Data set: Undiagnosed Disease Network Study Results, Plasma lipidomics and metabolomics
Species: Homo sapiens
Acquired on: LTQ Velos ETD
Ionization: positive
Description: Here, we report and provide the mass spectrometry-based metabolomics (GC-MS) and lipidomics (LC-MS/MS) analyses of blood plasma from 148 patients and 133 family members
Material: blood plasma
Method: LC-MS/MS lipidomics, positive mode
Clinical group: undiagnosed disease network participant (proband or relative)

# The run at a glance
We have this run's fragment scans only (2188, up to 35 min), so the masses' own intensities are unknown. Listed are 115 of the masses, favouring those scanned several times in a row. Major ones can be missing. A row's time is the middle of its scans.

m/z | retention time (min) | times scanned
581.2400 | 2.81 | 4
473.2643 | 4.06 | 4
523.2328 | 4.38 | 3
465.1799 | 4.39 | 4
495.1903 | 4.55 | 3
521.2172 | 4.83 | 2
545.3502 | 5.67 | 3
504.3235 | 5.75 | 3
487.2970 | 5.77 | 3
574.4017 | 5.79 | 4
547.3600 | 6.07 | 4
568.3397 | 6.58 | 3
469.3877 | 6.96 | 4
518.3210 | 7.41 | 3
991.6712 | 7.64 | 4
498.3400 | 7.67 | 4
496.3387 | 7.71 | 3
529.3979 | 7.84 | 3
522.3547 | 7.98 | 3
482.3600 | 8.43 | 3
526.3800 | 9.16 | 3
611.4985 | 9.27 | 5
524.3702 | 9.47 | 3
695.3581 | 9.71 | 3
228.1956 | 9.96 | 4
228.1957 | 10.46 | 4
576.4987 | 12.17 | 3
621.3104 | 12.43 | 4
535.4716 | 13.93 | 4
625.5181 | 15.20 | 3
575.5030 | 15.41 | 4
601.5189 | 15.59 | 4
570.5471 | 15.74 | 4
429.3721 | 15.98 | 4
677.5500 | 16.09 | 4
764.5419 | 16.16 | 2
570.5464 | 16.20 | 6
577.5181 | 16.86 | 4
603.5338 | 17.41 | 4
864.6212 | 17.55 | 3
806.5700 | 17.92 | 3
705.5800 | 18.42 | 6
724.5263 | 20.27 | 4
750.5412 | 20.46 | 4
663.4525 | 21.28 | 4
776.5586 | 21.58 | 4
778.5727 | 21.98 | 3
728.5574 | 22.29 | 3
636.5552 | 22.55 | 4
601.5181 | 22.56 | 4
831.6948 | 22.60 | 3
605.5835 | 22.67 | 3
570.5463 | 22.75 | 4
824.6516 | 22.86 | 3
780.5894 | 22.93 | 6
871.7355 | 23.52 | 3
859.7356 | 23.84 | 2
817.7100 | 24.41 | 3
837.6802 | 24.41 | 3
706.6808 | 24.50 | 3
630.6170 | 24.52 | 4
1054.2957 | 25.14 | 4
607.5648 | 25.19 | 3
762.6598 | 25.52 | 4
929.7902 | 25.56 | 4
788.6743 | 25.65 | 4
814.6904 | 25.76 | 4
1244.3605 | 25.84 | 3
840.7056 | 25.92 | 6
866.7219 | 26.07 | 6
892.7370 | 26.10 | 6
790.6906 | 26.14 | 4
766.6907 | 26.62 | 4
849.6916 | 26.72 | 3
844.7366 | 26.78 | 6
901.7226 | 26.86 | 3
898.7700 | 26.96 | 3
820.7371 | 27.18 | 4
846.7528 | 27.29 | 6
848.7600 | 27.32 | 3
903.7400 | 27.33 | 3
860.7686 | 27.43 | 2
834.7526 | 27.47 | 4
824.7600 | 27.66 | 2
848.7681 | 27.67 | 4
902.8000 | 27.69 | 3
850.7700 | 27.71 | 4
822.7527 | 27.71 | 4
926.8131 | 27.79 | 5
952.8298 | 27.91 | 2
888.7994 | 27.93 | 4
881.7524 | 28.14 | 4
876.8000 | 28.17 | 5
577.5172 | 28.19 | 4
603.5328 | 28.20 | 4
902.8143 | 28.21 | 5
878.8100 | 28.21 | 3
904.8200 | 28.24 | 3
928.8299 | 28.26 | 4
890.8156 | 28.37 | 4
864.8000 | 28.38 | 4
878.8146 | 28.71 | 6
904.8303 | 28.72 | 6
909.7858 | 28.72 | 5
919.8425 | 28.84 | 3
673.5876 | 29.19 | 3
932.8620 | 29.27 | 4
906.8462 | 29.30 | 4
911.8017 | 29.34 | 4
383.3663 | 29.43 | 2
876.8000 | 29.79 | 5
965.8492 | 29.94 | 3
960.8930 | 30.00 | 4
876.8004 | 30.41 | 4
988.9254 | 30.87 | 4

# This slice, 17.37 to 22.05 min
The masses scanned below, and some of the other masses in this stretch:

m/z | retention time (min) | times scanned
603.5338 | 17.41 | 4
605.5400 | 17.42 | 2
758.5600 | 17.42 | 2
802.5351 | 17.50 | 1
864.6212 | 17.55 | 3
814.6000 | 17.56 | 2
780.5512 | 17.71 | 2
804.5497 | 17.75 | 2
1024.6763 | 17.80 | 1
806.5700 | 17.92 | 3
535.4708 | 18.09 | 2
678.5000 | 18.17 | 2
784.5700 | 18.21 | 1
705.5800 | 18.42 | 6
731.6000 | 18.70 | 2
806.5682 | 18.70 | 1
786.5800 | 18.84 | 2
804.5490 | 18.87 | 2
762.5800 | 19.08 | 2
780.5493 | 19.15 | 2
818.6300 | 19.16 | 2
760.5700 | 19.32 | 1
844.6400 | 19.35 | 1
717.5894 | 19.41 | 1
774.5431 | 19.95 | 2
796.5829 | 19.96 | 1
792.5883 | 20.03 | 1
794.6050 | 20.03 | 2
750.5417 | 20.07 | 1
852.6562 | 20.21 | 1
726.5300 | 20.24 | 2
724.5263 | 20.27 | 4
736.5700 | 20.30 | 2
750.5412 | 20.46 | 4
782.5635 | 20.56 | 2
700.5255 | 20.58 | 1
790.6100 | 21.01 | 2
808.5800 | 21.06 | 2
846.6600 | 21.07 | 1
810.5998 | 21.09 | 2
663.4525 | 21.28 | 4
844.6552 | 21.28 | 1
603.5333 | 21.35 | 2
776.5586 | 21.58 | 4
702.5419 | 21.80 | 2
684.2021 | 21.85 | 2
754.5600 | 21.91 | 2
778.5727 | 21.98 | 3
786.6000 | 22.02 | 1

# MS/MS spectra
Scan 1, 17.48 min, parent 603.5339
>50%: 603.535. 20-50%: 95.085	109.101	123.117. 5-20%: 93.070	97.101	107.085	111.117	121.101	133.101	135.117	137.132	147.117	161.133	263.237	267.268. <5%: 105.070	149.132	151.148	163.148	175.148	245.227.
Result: Likely formula C39H72O5 ([M+H-H2O]+, ion C39H71O4+).
Peaks:
- 93.070 = C7H9+
- 95.085 = C7H11+
- 97.101 = C7H13+
- 105.070 = C8H9+
- 107.085 = C8H11+
- 109.101 = C8H13+
- 111.117 = C8H15+
- 121.101 = C9H13+
- 123.117 = C9H15+
- 133.101 = C10H13+
- 135.117 = C10H15+
- 137.132 = C10H17+
- 147.117 = C11H15+
- 149.132 = C11H17+
- 151.148 = C11H19+
- 161.133 = C12H17+
- 163.148 = C12H19+
- 175.148 = C13H19+
- 245.227 = C18H29+
- 263.237 = C18H31O+
- 267.268 = C18H35O+
- 603.535 = C39H71O4+ (precursor)

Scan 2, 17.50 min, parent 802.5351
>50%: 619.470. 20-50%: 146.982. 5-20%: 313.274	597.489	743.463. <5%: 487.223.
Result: Likely formula C44H78NO8P ([M+Na]+, ion C44H78NNaO8P+).
Peaks:
- 146.982 = C2H5NaO4P+
- 313.274 = C19H37O3+
- 487.223 = C25H37NaO6P+
- 597.489 = C39H65O4+
- 743.463 = C41H69NaO8P+ (C3H9N lost)

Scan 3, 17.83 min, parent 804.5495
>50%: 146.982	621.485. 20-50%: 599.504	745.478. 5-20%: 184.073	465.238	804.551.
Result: Likely formula C44H80NO8P ([M+Na]+, ion C44H80NNaO8P+). Likely class: Glycerophospholipids.
Peaks:
- 146.982 = C2H5NaO4P+
- 465.238 = C23H39NaO6P+
- 599.504 = C39H67O4+
- 745.478 = C41H71NaO8P+ (C3H9N lost)
- 804.551 = C44H80NNaO8P+ (precursor)

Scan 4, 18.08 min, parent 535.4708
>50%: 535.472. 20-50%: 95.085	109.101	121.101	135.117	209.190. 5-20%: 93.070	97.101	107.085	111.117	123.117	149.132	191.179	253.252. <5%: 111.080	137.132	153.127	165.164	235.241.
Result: Ion formula C34H63O4+; adduct and structure open.
Peaks:
- 93.070 = C7H9+
- 95.085 = C7H11+
- 97.101 = C7H13+
- 107.085 = C8H11+
- 109.101 = C8H13+
- 111.080 = C7H11O+
- 111.117 = C8H15+
- 121.101 = C9H13+
- 123.117 = C9H15+
- 135.117 = C10H15+
- 137.132 = C10H17+
- 149.132 = C11H17+
- 153.127 = C10H17O+
- 165.164 = C12H21+
- 191.179 = C14H23+
- 209.190 = C14H25O+
- 235.241 = C17H31+
- 253.252 = C17H33O+
- 535.472 = C34H63O4+ (precursor)

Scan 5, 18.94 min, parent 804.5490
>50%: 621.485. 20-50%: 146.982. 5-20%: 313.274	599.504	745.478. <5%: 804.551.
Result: Likely formula C44H80NO8P ([M+Na]+, ion C44H80NNaO8P+).
Peaks:
- 146.982 = C2H5NaO4P+
- 313.274 = C19H37O3+
- 599.504 = C39H67O4+
- 745.478 = C41H71NaO8P+ (C3H9N lost)
- 804.551 = C44H80NNaO8P+ (precursor)

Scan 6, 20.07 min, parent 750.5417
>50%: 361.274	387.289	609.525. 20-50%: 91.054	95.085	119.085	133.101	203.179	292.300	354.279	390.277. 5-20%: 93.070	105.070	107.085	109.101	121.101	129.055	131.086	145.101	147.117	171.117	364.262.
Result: [M+H]+ of PE O-38:6, C43H76NO7P.
Peaks:
- 91.054 = C7H7+
- 93.070 = C7H9+
- 95.085 = C7H11+
- 105.070 = C8H9+
- 107.085 = C8H11+
- 109.101 = C8H13+
- 119.085 = C9H11+
- 121.101 = C9H13+
- 129.055 = C6H9O3+
- 131.086 = C10H11+
- 133.101 = C10H13+
- 145.101 = C11H13+
- 147.117 = C11H15+
- 171.117 = C13H15+
- 203.179 = C15H23+
- 292.300 = C20H38N+
- 354.279 = C24H36NO+
- 361.274 = C23H37O3+
- 387.289 = C25H39O3+
- 390.277 = C20H41NO4P+
- 609.525 = C41H69O3+ (C2H8NO4P lost)

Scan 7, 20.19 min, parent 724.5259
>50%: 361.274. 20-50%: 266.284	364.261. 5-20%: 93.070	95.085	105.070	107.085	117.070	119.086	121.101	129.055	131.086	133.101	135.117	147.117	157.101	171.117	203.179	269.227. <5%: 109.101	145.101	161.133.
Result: Ion formula C41H75NO7P+; adduct and structure open. Likely class: Glycerophospholipids.
Peaks:
- 93.070 = C7H9+
- 95.085 = C7H11+
- 105.070 = C8H9+
- 107.085 = C8H11+
- 109.101 = C8H13+
- 117.070 = C9H9+
- 119.086 = C9H11+
- 121.101 = C9H13+
- 129.055 = C6H9O3+
- 131.086 = C10H11+
- 133.101 = C10H13+
- 135.117 = C10H15+
- 145.101 = C11H13+
- 147.117 = C11H15+
- 157.101 = C12H13+
- 161.133 = C12H17+
- 171.117 = C13H15+
- 203.179 = C15H23+
- 266.284 = C18H36N+
- 269.227 = C20H29+
- 361.274 = C23H37O3+
- 364.261 = C18H39NO4P+

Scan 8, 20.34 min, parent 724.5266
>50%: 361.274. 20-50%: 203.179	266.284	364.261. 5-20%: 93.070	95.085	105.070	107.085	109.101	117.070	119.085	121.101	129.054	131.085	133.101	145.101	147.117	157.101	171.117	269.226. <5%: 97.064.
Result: Ion formula C41H75NO7P+; adduct and structure open.
Peaks:
- 93.070 = C7H9+
- 95.085 = C7H11+
- 97.064 = C6H9O+
- 105.070 = C8H9+
- 107.085 = C8H11+
- 109.101 = C8H13+
- 117.070 = C9H9+
- 119.085 = C9H11+
- 121.101 = C9H13+
- 129.054 = C6H9O3+
- 131.085 = C10H11+
- 133.101 = C10H13+
- 145.101 = C11H13+
- 147.117 = C11H15+
- 157.101 = C12H13+
- 171.117 = C13H15+
- 203.179 = C15H23+
- 266.284 = C18H36N+
- 269.226 = C20H29+
- 361.274 = C23H37O3+
- 364.261 = C18H39NO4P+

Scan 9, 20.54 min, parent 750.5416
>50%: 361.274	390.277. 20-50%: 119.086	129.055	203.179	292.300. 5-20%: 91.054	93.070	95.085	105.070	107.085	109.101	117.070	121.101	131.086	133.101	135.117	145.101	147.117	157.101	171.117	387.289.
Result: Ion formula C43H77NO7P+; adduct and structure open.
Peaks:
- 91.054 = C7H7+
- 93.070 = C7H9+
- 95.085 = C7H11+
- 105.070 = C8H9+
- 107.085 = C8H11+
- 109.101 = C8H13+
- 117.070 = C9H9+
- 119.086 = C9H11+
- 121.101 = C9H13+
- 129.055 = C6H9O3+
- 131.086 = C10H11+
- 133.101 = C10H13+
- 135.117 = C10H15+
- 145.101 = C11H13+
- 147.117 = C11H15+
- 157.101 = C12H13+
- 171.117 = C13H15+
- 203.179 = C15H23+
- 292.300 = C20H38N+
- 361.274 = C23H37O3+
- 387.289 = C25H39O3+
- 390.277 = C20H41NO4P+

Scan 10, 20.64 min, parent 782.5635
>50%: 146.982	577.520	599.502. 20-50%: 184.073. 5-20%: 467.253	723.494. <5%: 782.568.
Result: [M+Na]+ of PC 34:1, C42H82NO8P.
Peaks:
- 146.982 = C2H5NaO4P+
- 467.253 = C23H41NaO6P+
- 577.520 = C37H69O4+
- 723.494 = C39H73NaO8P+ (C3H9N lost)
- 782.568 = C42H82NNaO8P+ (precursor)

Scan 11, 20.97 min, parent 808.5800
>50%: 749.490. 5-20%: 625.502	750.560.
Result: Ion formula probably C44H84NNaO8P+. This scan alone may not settle the call.

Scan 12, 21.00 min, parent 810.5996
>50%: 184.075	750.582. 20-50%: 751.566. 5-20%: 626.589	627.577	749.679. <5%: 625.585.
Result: Ion formula C46H85NO8P+; adduct and structure open. This scan alone may not settle the call.
Peaks:
- 184.075 = C12H10NO+
- 626.589 = C42H76NO2+ (C4H9O6P lost)
- 751.566 = C44H80O7P+ (C2H5NO lost)

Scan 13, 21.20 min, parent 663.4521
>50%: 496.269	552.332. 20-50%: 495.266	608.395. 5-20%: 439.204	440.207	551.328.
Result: [M+H]+ of C42H63O4P, probably Tris(2,4-di-tert-butylphenyl)phosphate, CC(C)(C)c1ccc(OP(=O)(Oc2ccc(C(C)(C)C)cc2C(C)(C)C)Oc2ccc(C(C)(C)C)cc2C(C)(C)C)c(C(C)(C)C)c1.

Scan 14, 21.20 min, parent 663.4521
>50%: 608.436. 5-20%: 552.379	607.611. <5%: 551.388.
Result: [M+H]+ of C42H63O4P, probably Tris(2,4-di-tert-butylphenyl)phosphate, CC(C)(C)c1ccc(OP(=O)(Oc2ccc(C(C)(C)C)cc2C(C)(C)C)Oc2ccc(C(C)(C)C)cc2C(C)(C)C)c(C(C)(C)C)c1. This scan alone may not settle the call.
Chance of each structure for C42H63O4P [M+H]+:
- 0.77 Tris(2,4-di-tert-butylphenyl)phosphate, CC(C)(C)c1ccc(OP(=O)(Oc2ccc(C(C)(C)C)cc2C(C)(C)C)Oc2ccc(C(C)(C)C)cc2C(C)(C)C)c(C(C)(C)C)c1
- 0.23 none of these
Peaks:
- 608.436 = C39H61O3P+•

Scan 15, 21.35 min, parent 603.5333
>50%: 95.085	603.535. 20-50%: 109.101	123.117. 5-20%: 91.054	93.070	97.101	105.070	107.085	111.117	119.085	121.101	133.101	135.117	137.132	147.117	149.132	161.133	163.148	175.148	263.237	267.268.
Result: Likely formula C39H72O5 ([M+H-H2O]+, ion C39H71O4+). Likely class: Glycerolipids.
Peaks:
- 91.054 = C7H7+
- 93.070 = C7H9+
- 95.085 = C7H11+
- 97.101 = C7H13+
- 105.070 = C8H9+
- 107.085 = C8H11+
- 109.101 = C8H13+
- 111.117 = C8H15+
- 119.085 = C9H11+
- 121.101 = C9H13+
- 123.117 = C9H15+
- 133.101 = C10H13+
- 135.117 = C10H15+
- 137.132 = C10H17+
- 147.117 = C11H15+
- 149.132 = C11H17+
- 161.133 = C12H17+
- 163.148 = C12H19+
- 175.148 = C13H19+
- 263.237 = C18H31O+
- 267.268 = C18H35O+
- 603.535 = C39H71O4+ (precursor)

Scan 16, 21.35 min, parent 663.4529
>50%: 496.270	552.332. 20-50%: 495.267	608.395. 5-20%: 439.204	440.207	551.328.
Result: [M+H]+ of C42H63O4P, probably Tris(2,4-di-tert-butylphenyl)phosphate, CC(C)(C)c1ccc(OP(=O)(Oc2ccc(C(C)(C)C)cc2C(C)(C)C)Oc2ccc(C(C)(C)C)cc2C(C)(C)C)c(C(C)(C)C)c1.

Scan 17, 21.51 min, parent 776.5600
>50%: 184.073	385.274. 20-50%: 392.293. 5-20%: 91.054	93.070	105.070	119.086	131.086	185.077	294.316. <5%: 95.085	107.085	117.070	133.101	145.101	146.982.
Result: Ion formula C45H79NO7P+; adduct and structure open.
Peaks:
- 91.054 = C7H7+
- 93.070 = C7H9+
- 95.085 = C7H11+
- 105.070 = C8H9+
- 107.085 = C8H11+
- 117.070 = C9H9+
- 119.086 = C9H11+
- 131.086 = C10H11+
- 133.101 = C10H13+
- 145.101 = C11H13+
- 184.073 = C5H15NO4P+
- 294.316 = C20H40N+
- 385.274 = C25H37O3+
- 392.293 = C20H43NO4P+

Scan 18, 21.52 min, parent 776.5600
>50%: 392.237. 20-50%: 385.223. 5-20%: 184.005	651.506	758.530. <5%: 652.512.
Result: Ion formula probably C45H79NO7P+. Likely class: Glycerophospholipids. This scan alone may not settle the call.
Peaks:
- 392.237 = C29H30N+

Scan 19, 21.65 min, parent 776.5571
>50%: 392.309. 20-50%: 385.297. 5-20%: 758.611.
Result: Ion formula C45H79NO7P+; adduct and structure open. This scan alone may not settle the call.

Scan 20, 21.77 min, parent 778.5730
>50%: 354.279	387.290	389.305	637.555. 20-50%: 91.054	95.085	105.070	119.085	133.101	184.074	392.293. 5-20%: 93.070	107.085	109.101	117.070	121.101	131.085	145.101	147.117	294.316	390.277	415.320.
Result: Ion formula C45H81NO7P+; adduct and structure open. Likely class: Glycerophospholipids.
Peaks:
- 91.054 = C7H7+
- 93.070 = C7H9+
- 95.085 = C7H11+
- 105.070 = C8H9+
- 107.085 = C8H11+
- 109.101 = C8H13+
- 117.070 = C9H9+
- 119.085 = C9H11+
- 121.101 = C9H13+
- 131.085 = C10H11+
- 133.101 = C10H13+
- 145.101 = C11H13+
- 147.117 = C11H15+
- 184.074 = C5H15NO4P+
- 294.316 = C20H40N+
- 354.279 = C24H36NO+
- 387.290 = C25H39O3+
- 389.305 = C25H41O3+
- 390.277 = C20H41NO4P+
- 415.320 = C27H43O3+
- 637.555 = C43H73O3+ (C2H8NO4P lost)

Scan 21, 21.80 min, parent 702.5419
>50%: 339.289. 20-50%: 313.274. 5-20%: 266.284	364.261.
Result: Likely formula C39H76NO7P ([M+H]+, ion C39H77NO7P+). Likely class: Glycerophospholipids.
Peaks:
- 266.284 = C18H36N+
- 313.274 = C19H37O3+
- 339.289 = C21H39O3+
- 364.261 = C18H39NO4P+

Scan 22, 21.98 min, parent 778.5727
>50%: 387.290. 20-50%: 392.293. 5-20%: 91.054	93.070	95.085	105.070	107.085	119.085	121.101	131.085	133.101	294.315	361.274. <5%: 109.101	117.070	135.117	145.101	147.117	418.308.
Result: Ion formula C45H81NO7P+; adduct and structure open. Likely class: Glycerophospholipids.
Peaks:
- 91.054 = C7H7+
- 93.070 = C7H9+
- 95.085 = C7H11+
- 105.070 = C8H9+
- 107.085 = C8H11+
- 109.101 = C8H13+
- 117.070 = C9H9+
- 119.085 = C9H11+
- 121.101 = C9H13+
- 131.085 = C10H11+
- 133.101 = C10H13+
- 135.117 = C10H15+
- 145.101 = C11H13+
- 147.117 = C11H15+
- 294.315 = C20H40N+
- 361.274 = C23H37O3+
- 387.290 = C25H39O3+
- 392.293 = C20H43NO4P+
- 418.308 = C22H45NO4P+

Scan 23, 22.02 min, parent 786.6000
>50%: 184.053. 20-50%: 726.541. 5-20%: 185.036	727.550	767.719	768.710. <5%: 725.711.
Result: Ion formula probably C44H85NO8P+. This scan alone may not settle the call.

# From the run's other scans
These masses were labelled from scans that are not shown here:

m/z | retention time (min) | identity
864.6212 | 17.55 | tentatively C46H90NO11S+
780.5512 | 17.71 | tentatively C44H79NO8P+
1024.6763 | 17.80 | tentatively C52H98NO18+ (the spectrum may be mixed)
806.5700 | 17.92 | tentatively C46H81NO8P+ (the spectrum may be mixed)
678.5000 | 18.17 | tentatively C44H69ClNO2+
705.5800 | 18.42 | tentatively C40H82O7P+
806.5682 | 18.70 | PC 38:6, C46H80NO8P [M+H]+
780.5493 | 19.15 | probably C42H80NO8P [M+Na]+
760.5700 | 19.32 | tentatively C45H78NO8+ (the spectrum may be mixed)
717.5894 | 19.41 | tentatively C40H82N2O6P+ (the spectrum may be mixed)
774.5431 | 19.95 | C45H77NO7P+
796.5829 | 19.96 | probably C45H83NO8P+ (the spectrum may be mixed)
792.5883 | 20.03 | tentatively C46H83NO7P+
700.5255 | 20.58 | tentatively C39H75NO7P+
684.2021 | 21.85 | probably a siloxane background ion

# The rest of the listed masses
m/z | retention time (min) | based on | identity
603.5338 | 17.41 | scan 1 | probably C39H72O5 [M+H-H2O]+
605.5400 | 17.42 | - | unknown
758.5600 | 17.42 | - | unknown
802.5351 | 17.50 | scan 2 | probably C44H78NO8P [M+Na]+
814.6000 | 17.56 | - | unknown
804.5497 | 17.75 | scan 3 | probably C44H80NO8P [M+Na]+
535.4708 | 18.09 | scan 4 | C34H63O4+
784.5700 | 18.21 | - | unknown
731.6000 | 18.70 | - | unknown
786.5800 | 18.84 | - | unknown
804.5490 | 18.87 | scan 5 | probably C44H80NO8P [M+Na]+
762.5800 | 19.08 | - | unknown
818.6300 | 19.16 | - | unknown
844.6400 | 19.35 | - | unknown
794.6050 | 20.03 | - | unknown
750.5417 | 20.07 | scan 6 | PE O-38:6, C43H76NO7P [M+H]+
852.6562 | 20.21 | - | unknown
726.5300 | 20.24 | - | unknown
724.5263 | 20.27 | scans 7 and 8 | C41H75NO7P+
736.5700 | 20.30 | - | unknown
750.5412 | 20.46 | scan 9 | C43H77NO7P+
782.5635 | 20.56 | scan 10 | PC 34:1, C42H82NO8P [M+Na]+
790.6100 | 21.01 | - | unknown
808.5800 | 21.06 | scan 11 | tentatively C44H84NNaO8P+
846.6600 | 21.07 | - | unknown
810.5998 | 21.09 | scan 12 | probably C46H85NO8P+
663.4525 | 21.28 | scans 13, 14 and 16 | likely Tris(2,4-di-tert-butylphenyl)phosphate, C42H63O4P [M+H]+, usually a lab contaminant
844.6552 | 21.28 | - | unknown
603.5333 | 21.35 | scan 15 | probably C39H72O5 [M+H-H2O]+
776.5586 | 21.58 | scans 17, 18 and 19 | C45H79NO7P+
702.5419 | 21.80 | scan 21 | probably C39H76NO7P [M+H]+
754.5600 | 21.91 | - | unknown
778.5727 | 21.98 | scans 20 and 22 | C45H81NO7P+
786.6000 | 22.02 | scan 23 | tentatively C44H85NO8P+